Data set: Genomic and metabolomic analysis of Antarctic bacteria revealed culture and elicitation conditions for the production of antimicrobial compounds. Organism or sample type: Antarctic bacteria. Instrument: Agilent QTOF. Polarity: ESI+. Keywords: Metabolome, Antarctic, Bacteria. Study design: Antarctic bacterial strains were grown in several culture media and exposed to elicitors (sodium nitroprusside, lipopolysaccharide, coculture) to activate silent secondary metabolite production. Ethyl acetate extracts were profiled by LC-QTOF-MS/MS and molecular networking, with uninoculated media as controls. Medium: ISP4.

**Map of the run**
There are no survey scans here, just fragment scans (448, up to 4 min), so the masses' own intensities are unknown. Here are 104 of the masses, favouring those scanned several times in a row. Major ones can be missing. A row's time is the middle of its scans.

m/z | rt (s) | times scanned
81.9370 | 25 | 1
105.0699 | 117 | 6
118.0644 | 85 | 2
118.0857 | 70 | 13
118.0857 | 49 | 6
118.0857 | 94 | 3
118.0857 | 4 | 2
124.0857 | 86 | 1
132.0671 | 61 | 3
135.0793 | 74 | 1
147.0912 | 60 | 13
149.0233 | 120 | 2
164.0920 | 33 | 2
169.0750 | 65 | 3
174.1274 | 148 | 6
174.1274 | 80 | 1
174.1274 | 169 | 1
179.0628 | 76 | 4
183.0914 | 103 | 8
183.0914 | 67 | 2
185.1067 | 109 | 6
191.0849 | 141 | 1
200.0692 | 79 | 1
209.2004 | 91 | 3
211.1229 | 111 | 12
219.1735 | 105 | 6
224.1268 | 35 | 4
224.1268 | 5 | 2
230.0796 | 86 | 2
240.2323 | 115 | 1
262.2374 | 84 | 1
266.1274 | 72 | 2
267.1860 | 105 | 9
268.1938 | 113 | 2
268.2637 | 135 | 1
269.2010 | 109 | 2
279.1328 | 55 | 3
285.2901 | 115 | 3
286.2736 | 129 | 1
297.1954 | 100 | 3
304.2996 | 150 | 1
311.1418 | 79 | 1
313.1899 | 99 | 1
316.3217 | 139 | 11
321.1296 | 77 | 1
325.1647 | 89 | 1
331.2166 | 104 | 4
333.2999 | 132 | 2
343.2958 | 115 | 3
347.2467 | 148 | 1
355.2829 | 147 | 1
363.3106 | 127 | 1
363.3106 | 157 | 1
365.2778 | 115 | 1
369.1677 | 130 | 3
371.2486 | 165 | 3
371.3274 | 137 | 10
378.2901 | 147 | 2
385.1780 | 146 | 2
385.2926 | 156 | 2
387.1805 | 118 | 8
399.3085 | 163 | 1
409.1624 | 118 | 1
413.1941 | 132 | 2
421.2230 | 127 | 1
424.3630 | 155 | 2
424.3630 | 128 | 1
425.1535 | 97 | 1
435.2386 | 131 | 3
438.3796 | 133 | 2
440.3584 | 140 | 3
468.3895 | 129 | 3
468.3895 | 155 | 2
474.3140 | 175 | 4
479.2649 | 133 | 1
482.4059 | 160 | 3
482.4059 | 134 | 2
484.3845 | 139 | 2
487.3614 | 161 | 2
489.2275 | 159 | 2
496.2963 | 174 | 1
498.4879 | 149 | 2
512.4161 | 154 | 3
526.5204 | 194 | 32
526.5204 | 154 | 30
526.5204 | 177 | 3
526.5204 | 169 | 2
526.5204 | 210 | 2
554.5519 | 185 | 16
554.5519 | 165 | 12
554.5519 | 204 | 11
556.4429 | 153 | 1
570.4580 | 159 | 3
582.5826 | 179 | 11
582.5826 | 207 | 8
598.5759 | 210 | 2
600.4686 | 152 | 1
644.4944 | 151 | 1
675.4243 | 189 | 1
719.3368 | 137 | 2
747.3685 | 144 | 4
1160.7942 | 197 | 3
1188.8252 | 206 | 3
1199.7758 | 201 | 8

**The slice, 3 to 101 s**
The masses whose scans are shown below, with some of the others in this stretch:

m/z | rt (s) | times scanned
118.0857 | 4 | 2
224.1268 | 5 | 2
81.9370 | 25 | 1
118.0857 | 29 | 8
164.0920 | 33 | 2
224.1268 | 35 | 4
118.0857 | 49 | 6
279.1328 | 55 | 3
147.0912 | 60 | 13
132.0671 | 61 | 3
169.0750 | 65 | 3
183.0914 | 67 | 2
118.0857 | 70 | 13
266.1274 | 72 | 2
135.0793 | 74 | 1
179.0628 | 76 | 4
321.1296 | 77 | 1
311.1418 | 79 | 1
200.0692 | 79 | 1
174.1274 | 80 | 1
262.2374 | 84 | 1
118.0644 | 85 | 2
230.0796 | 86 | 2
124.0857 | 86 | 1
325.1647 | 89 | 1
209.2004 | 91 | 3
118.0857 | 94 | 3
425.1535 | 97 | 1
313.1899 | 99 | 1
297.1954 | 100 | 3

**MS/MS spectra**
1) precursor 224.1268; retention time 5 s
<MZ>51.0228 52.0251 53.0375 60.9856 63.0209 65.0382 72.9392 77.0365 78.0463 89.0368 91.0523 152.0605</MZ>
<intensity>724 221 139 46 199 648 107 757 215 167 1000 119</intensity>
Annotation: Ion formula C12H18NO3+; adduct and structure open. This scan alone may not settle the call.
Annotated peaks: 51.0228 = C4H3+ | 53.0375 = C4H5+ | 65.0382 = C5H5+ | 89.0368 = C7H5+ | 91.0523 = C7H7+

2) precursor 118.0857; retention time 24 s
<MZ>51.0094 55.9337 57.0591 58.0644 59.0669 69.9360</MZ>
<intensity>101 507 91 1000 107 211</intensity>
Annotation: Ion formula probably C5H12NO2+.
Annotated peaks: 58.0644 = C3H8N+

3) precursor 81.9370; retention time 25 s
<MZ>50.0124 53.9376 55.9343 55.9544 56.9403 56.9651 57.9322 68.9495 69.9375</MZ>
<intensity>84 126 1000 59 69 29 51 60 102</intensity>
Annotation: Likely inorganic or metal-containing ion.

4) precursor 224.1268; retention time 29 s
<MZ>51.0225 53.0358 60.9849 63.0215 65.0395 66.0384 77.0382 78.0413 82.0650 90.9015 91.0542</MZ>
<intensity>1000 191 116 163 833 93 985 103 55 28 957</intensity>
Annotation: Ion formula C12H18NO3+; adduct and structure open. This scan alone may not settle the call.
Annotated peaks: 51.0225 = C4H3+ | 63.0215 = C5H3+ | 65.0395 = C5H5+ | 77.0382 = C6H5+ | 82.0650 = C5H8N+ | 91.0542 = C7H7+

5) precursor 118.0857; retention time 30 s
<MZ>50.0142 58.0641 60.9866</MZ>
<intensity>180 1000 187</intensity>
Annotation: Ion formula C5H12NO2+; adduct and structure open.
Annotated peaks: 58.0641 = C3H8N+

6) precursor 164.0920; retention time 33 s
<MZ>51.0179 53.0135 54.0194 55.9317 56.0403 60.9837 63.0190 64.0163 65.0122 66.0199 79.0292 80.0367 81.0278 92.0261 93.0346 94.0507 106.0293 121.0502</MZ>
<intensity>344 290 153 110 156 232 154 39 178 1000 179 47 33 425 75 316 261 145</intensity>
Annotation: Tentatively 6-dimethylaminopurine, CN(C)c1ncnc2nc[nH]c12 (C7H9N5, [M+H]+). This scan alone may not settle the call.
Structure candidates for C7H9N5 [M+H]+, most likely first: 6-dimethylaminopurine, CN(C)c1ncnc2nc[nH]c12, p=53% | none of these, p=47%
Annotated peaks: 53.0135 = C2HN2+ | 65.0122 = C3HN2+ | 79.0292 = C4H3N2+ | 121.0502 = C5H5N4+

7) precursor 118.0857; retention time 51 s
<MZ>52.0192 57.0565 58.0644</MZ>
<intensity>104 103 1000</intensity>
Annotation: Ion formula C5H12NO2+; adduct and structure open.
Annotated peaks: 52.0192 = C3H2N+ | 58.0644 = C3H8N+

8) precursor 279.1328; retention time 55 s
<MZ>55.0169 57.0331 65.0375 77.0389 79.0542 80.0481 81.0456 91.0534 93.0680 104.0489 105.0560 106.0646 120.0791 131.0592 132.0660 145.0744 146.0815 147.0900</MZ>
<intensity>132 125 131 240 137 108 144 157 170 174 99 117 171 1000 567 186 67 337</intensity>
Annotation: Likely alpha-ribazole, Cc1cc2ncn(C3OC(CO)C(O)C3O)c2cc1C (C14H18N2O4, [M+H]+).
Structure candidates for C14H18N2O4 [M+H]+, most likely first: alpha-ribazole, Cc1cc2ncn(C3OC(CO)C(O)C3O)c2cc1C, p=76% | 2-(5,6-dimethylbenzimidazol-1-yl)oxane-3,4,5-triol, Cc1cc2ncn(C3OCC(O)C(O)C3O)c2cc1C, p=4% | none of these, p=20%
Annotated peaks: 55.0169 = C3H3O+ | 57.0331 = C3H5O+ | 65.0375 = C5H5+ | 77.0389 = C6H5+ phenyl | 79.0542 = C6H7+ | 80.0481 = C5H6N+ | 81.0456 = C4H5N2+ | 91.0534 = C7H7+ | 93.0680 = C7H9+ | 104.0489 = C7H6N+ | 106.0646 = C7H8N+ | 120.0791 = C8H10N+ | 131.0592 = C8H7N2+ | 132.0660 = C5H10NO3+ | 145.0744 = C9H9N2+ from *n1cnc2cc(C)c(C)cc21 | 146.0815 = C6H12NO3+ | 147.0900 = C9H11N2+ from *n1cnc2cc(C)c(C)cc21

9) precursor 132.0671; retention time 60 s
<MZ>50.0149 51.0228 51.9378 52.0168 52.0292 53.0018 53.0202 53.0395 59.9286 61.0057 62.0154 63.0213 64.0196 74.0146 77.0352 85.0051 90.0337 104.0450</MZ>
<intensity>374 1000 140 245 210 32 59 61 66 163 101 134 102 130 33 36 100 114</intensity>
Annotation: Small ions: 90.0337 C6H4N+, 53.0395 C4H5+.

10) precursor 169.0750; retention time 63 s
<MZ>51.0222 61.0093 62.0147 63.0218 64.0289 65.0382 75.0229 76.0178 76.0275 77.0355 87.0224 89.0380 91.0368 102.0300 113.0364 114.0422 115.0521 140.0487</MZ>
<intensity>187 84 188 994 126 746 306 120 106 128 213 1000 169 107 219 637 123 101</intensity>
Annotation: Tentatively Norharman, c1ccc2c(c1)[nH]c1cnccc12 (C11H8N2, [M+H]+).
Structure candidates for C11H8N2 [M+H]+, most likely first: Norharman, c1ccc2c(c1)[nH]c1cnccc12, p=52% | C1=Cc2c[nH]c3cccc(c23)C=N1, p=4% | none of these, p=44%
Annotated peaks: 51.0222 = C4H3+ | 63.0218 = C5H3+ | 65.0382 = C5H5+ | 89.0380 = C7H5+ | 140.0487 = C10H6N+

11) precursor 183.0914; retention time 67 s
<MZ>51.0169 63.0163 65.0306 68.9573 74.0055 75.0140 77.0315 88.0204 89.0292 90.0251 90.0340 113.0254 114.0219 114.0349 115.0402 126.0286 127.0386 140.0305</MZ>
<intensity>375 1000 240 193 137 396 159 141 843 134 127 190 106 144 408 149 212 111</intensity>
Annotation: Ion formula probably C12H11N2+. This scan alone may not settle the call. Some main peaks are unassigned, so the spectrum may be mixed.

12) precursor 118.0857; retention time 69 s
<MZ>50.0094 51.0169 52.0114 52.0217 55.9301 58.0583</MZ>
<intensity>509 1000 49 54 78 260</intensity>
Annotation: Ion formula C5H12NO2+; adduct and structure open. This scan alone may not settle the call. Some main peaks are unassigned, so the spectrum may be mixed.

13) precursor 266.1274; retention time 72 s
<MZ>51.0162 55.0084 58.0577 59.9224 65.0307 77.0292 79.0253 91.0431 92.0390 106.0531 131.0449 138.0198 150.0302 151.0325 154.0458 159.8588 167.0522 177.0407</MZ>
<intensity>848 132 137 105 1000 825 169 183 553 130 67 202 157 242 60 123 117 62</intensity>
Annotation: Ion formula probably C16H16N3O+. This scan alone may not settle the call. Some main peaks are unassigned, so the spectrum may be mixed.

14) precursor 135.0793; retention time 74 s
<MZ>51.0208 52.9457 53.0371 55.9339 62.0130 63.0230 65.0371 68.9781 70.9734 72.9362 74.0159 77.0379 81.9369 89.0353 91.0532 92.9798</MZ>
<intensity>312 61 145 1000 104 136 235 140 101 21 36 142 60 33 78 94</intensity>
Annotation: Ion formula probably C9H11O+. Another ion of the same compound would help confirm this. Some main peaks are unassigned, so the spectrum may be mixed.

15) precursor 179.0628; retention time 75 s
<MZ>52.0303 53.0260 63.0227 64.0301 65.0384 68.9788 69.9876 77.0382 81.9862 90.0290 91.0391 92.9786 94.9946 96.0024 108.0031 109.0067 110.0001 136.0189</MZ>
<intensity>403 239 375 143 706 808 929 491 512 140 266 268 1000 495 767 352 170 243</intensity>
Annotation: Tentatively N,N-dimethyl-1,3-benzothiazol-2-amine, CN(C)c1nc2ccccc2s1 (C9H10N2S, [M+H]+).
Structure candidates for C9H10N2S [M+H]+, most likely first: N,N-dimethyl-1,3-benzothiazol-2-amine, CN(C)c1nc2ccccc2s1, p=61% | none of these, p=39%
Annotated peaks: 63.0227 = C5H3+ | 65.0384 = C5H5+ | 68.9788 = C3HS+ | 77.0382 = C6H5+ | 94.9946 = C5H3S+

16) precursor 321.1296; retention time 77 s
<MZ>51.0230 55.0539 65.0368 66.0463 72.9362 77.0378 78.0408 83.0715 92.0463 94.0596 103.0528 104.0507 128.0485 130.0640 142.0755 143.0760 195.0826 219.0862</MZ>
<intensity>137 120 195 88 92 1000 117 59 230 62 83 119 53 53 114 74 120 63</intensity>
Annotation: Small ions: 55.0539 C4H7+, 51.0230 C4H3+.

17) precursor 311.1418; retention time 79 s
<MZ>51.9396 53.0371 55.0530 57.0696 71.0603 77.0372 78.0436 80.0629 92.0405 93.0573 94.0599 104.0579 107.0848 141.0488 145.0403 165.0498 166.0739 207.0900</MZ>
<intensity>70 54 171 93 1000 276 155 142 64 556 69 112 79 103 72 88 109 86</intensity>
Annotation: Small ions: 71.0603 C3H7N2+, 57.0696 C4H9+, 55.0530 C4H7+. Tentative formulas, best first: C15H23N2O3S+, score 0.26.

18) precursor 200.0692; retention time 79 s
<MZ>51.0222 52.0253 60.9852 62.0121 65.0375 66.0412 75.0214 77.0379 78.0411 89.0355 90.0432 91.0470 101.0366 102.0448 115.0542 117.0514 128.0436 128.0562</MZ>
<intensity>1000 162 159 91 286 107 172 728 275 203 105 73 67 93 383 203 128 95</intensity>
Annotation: Ion formula probably C12H10NO2+.
Structure candidates for C12H9NO2 [M+H]+, most likely first: (2-buta-1,3-diynylphenyl) N-methylcarbamate, C#CC#Cc1ccccc1OC(=O)NC, p=13% | quinolin-8-yl prop-2-enoate, C=CC(=O)Oc1cccc2cccnc12, p=7% | none of these, p=80%
Annotated peaks: 51.0222 = C4H3+ | 65.0375 = C5H5+ | 77.0379 = C6H5+ | 101.0366 = C8H5+ | 115.0542 = C9H7+

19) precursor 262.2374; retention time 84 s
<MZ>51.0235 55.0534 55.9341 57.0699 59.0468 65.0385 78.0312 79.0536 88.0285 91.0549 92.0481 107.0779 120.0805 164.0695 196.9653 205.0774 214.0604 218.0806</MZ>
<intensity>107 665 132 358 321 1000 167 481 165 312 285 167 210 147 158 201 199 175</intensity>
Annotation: Ion formula C14H32NO3+; adduct and structure open. This scan alone may not settle the call.
Annotated peaks: 51.0235 = C4H3+ | 55.0534 = C4H7+ | 57.0699 = C4H9+ | 65.0385 = C5H5+ | 79.0536 = C6H7+ | 91.0549 = C7H7+

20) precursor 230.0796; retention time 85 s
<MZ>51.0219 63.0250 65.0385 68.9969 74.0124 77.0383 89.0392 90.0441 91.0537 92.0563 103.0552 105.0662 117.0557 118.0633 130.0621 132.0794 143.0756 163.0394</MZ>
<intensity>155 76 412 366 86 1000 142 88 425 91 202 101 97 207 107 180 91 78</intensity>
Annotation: Ion formula probably C13H12NO3+.
Annotated peaks: 51.0219 = C4H3+ | 65.0385 = C5H5+ | 68.9969 = C3HO2+ | 77.0383 = C6H5+ | 89.0392 = C7H5+ | 91.0537 = C7H7+ | 103.0552 = C8H7+ | 118.0633 = C8H8N+ | 132.0794 = C9H10N+ | 163.0394 = C9H7O3+

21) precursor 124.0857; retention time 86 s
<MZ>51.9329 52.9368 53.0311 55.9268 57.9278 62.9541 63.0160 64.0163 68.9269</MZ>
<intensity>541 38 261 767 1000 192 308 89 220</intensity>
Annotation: Likely inorganic or metal-containing ion. This scan alone may not settle the call.

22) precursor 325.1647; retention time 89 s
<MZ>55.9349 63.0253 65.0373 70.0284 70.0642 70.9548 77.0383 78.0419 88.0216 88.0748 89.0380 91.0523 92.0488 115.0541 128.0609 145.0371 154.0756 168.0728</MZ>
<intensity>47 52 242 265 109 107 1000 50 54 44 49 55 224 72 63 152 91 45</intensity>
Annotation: Likely formula C18H20N4O2 ([M+H]+, ion C18H21N4O2+).
Annotated peaks: 65.0373 = C5H5+ | 70.0284 = C3H4NO+ | 70.0642 = C4H8N+ | 77.0383 = C6H5+ | 88.0748 = C4H10NO+ | 89.0380 = C7H5+ | 91.0523 = C7H7+ | 92.0488 = C6H6N+ | 115.0541 = C9H7+

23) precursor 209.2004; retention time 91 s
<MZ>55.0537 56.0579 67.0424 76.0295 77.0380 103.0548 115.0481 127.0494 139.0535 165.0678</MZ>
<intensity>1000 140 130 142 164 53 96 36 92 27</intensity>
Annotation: Ion formula C13H25N2+; adduct and structure open. This scan alone may not settle the call.
Annotated peaks: 55.0537 = C4H7+ | 77.0380 = C6H5+ | 103.0548 = C8H7+

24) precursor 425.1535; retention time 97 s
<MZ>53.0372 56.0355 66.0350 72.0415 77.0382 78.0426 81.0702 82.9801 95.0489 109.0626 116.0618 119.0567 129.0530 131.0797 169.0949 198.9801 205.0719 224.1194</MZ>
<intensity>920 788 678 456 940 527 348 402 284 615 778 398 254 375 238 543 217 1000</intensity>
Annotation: Small ions: 131.0797 C5H11N2O2+, 81.0702 C6H9+, 66.0350 C4H4N+. Tentative formulas, best first: C13H26N6O8P+, score 0.12.

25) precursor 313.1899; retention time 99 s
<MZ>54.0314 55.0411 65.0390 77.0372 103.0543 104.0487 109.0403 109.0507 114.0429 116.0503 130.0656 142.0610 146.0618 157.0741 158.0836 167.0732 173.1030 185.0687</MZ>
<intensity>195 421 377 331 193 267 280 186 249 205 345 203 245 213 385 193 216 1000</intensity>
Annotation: Ion formula probably C19H25N2O2+.
Annotated peaks: 65.0390 = C5H5+ | 77.0372 = C6H5+ | 103.0543 = C8H7+ | 104.0487 = C7H6N+ | 109.0403 = C5H5N2O+ | 116.0503 = C8H6N+ | 130.0656 = C9H8N+ | 157.0741 = C10H9N2+ | 185.0687 = C11H9N2O+

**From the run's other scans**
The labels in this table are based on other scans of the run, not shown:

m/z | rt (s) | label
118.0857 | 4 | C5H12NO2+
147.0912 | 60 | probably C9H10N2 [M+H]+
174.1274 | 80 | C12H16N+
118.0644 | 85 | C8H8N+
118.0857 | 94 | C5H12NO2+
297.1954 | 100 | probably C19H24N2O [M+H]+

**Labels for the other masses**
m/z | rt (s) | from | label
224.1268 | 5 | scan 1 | probably C12H18NO3+
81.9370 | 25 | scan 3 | probably an inorganic or metal-containing ion
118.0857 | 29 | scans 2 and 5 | tentatively C5H12NO2+
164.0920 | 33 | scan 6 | tentatively 6-dimethylaminopurine, C7H9N5 [M+H]+
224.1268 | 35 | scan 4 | probably C12H18NO3+
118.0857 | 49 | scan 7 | C5H12NO2+
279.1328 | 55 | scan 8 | likely alpha-ribazole, C14H18N2O4 [M+H]+
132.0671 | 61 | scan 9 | no label
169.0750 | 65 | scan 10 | tentatively Norharman, C11H8N2 [M+H]+
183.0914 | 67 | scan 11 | tentatively C12H11N2+ (the spectrum may be mixed)
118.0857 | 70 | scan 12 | probably C5H12NO2+ (the spectrum may be mixed)
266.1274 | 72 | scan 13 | tentatively C16H16N3O+ (the spectrum may be mixed)
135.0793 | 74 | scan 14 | tentatively C9H11O+ (the spectrum may be mixed)
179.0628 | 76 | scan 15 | tentatively N,N-dimethyl-1,3-benzothiazol-2-amine, C9H10N2S [M+H]+, usually a lab contaminant
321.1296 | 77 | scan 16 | no label
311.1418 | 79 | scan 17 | no label
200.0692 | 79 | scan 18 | tentatively C12H10NO2+
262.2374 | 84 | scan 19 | probably C14H32NO3+
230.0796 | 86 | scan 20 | tentatively C13H12NO3+
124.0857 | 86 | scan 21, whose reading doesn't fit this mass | no label
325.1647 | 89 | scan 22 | probably C18H20N4O2 [M+H]+
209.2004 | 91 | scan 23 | probably C13H25N2+
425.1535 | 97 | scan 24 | no label
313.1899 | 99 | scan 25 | tentatively C19H25N2O2+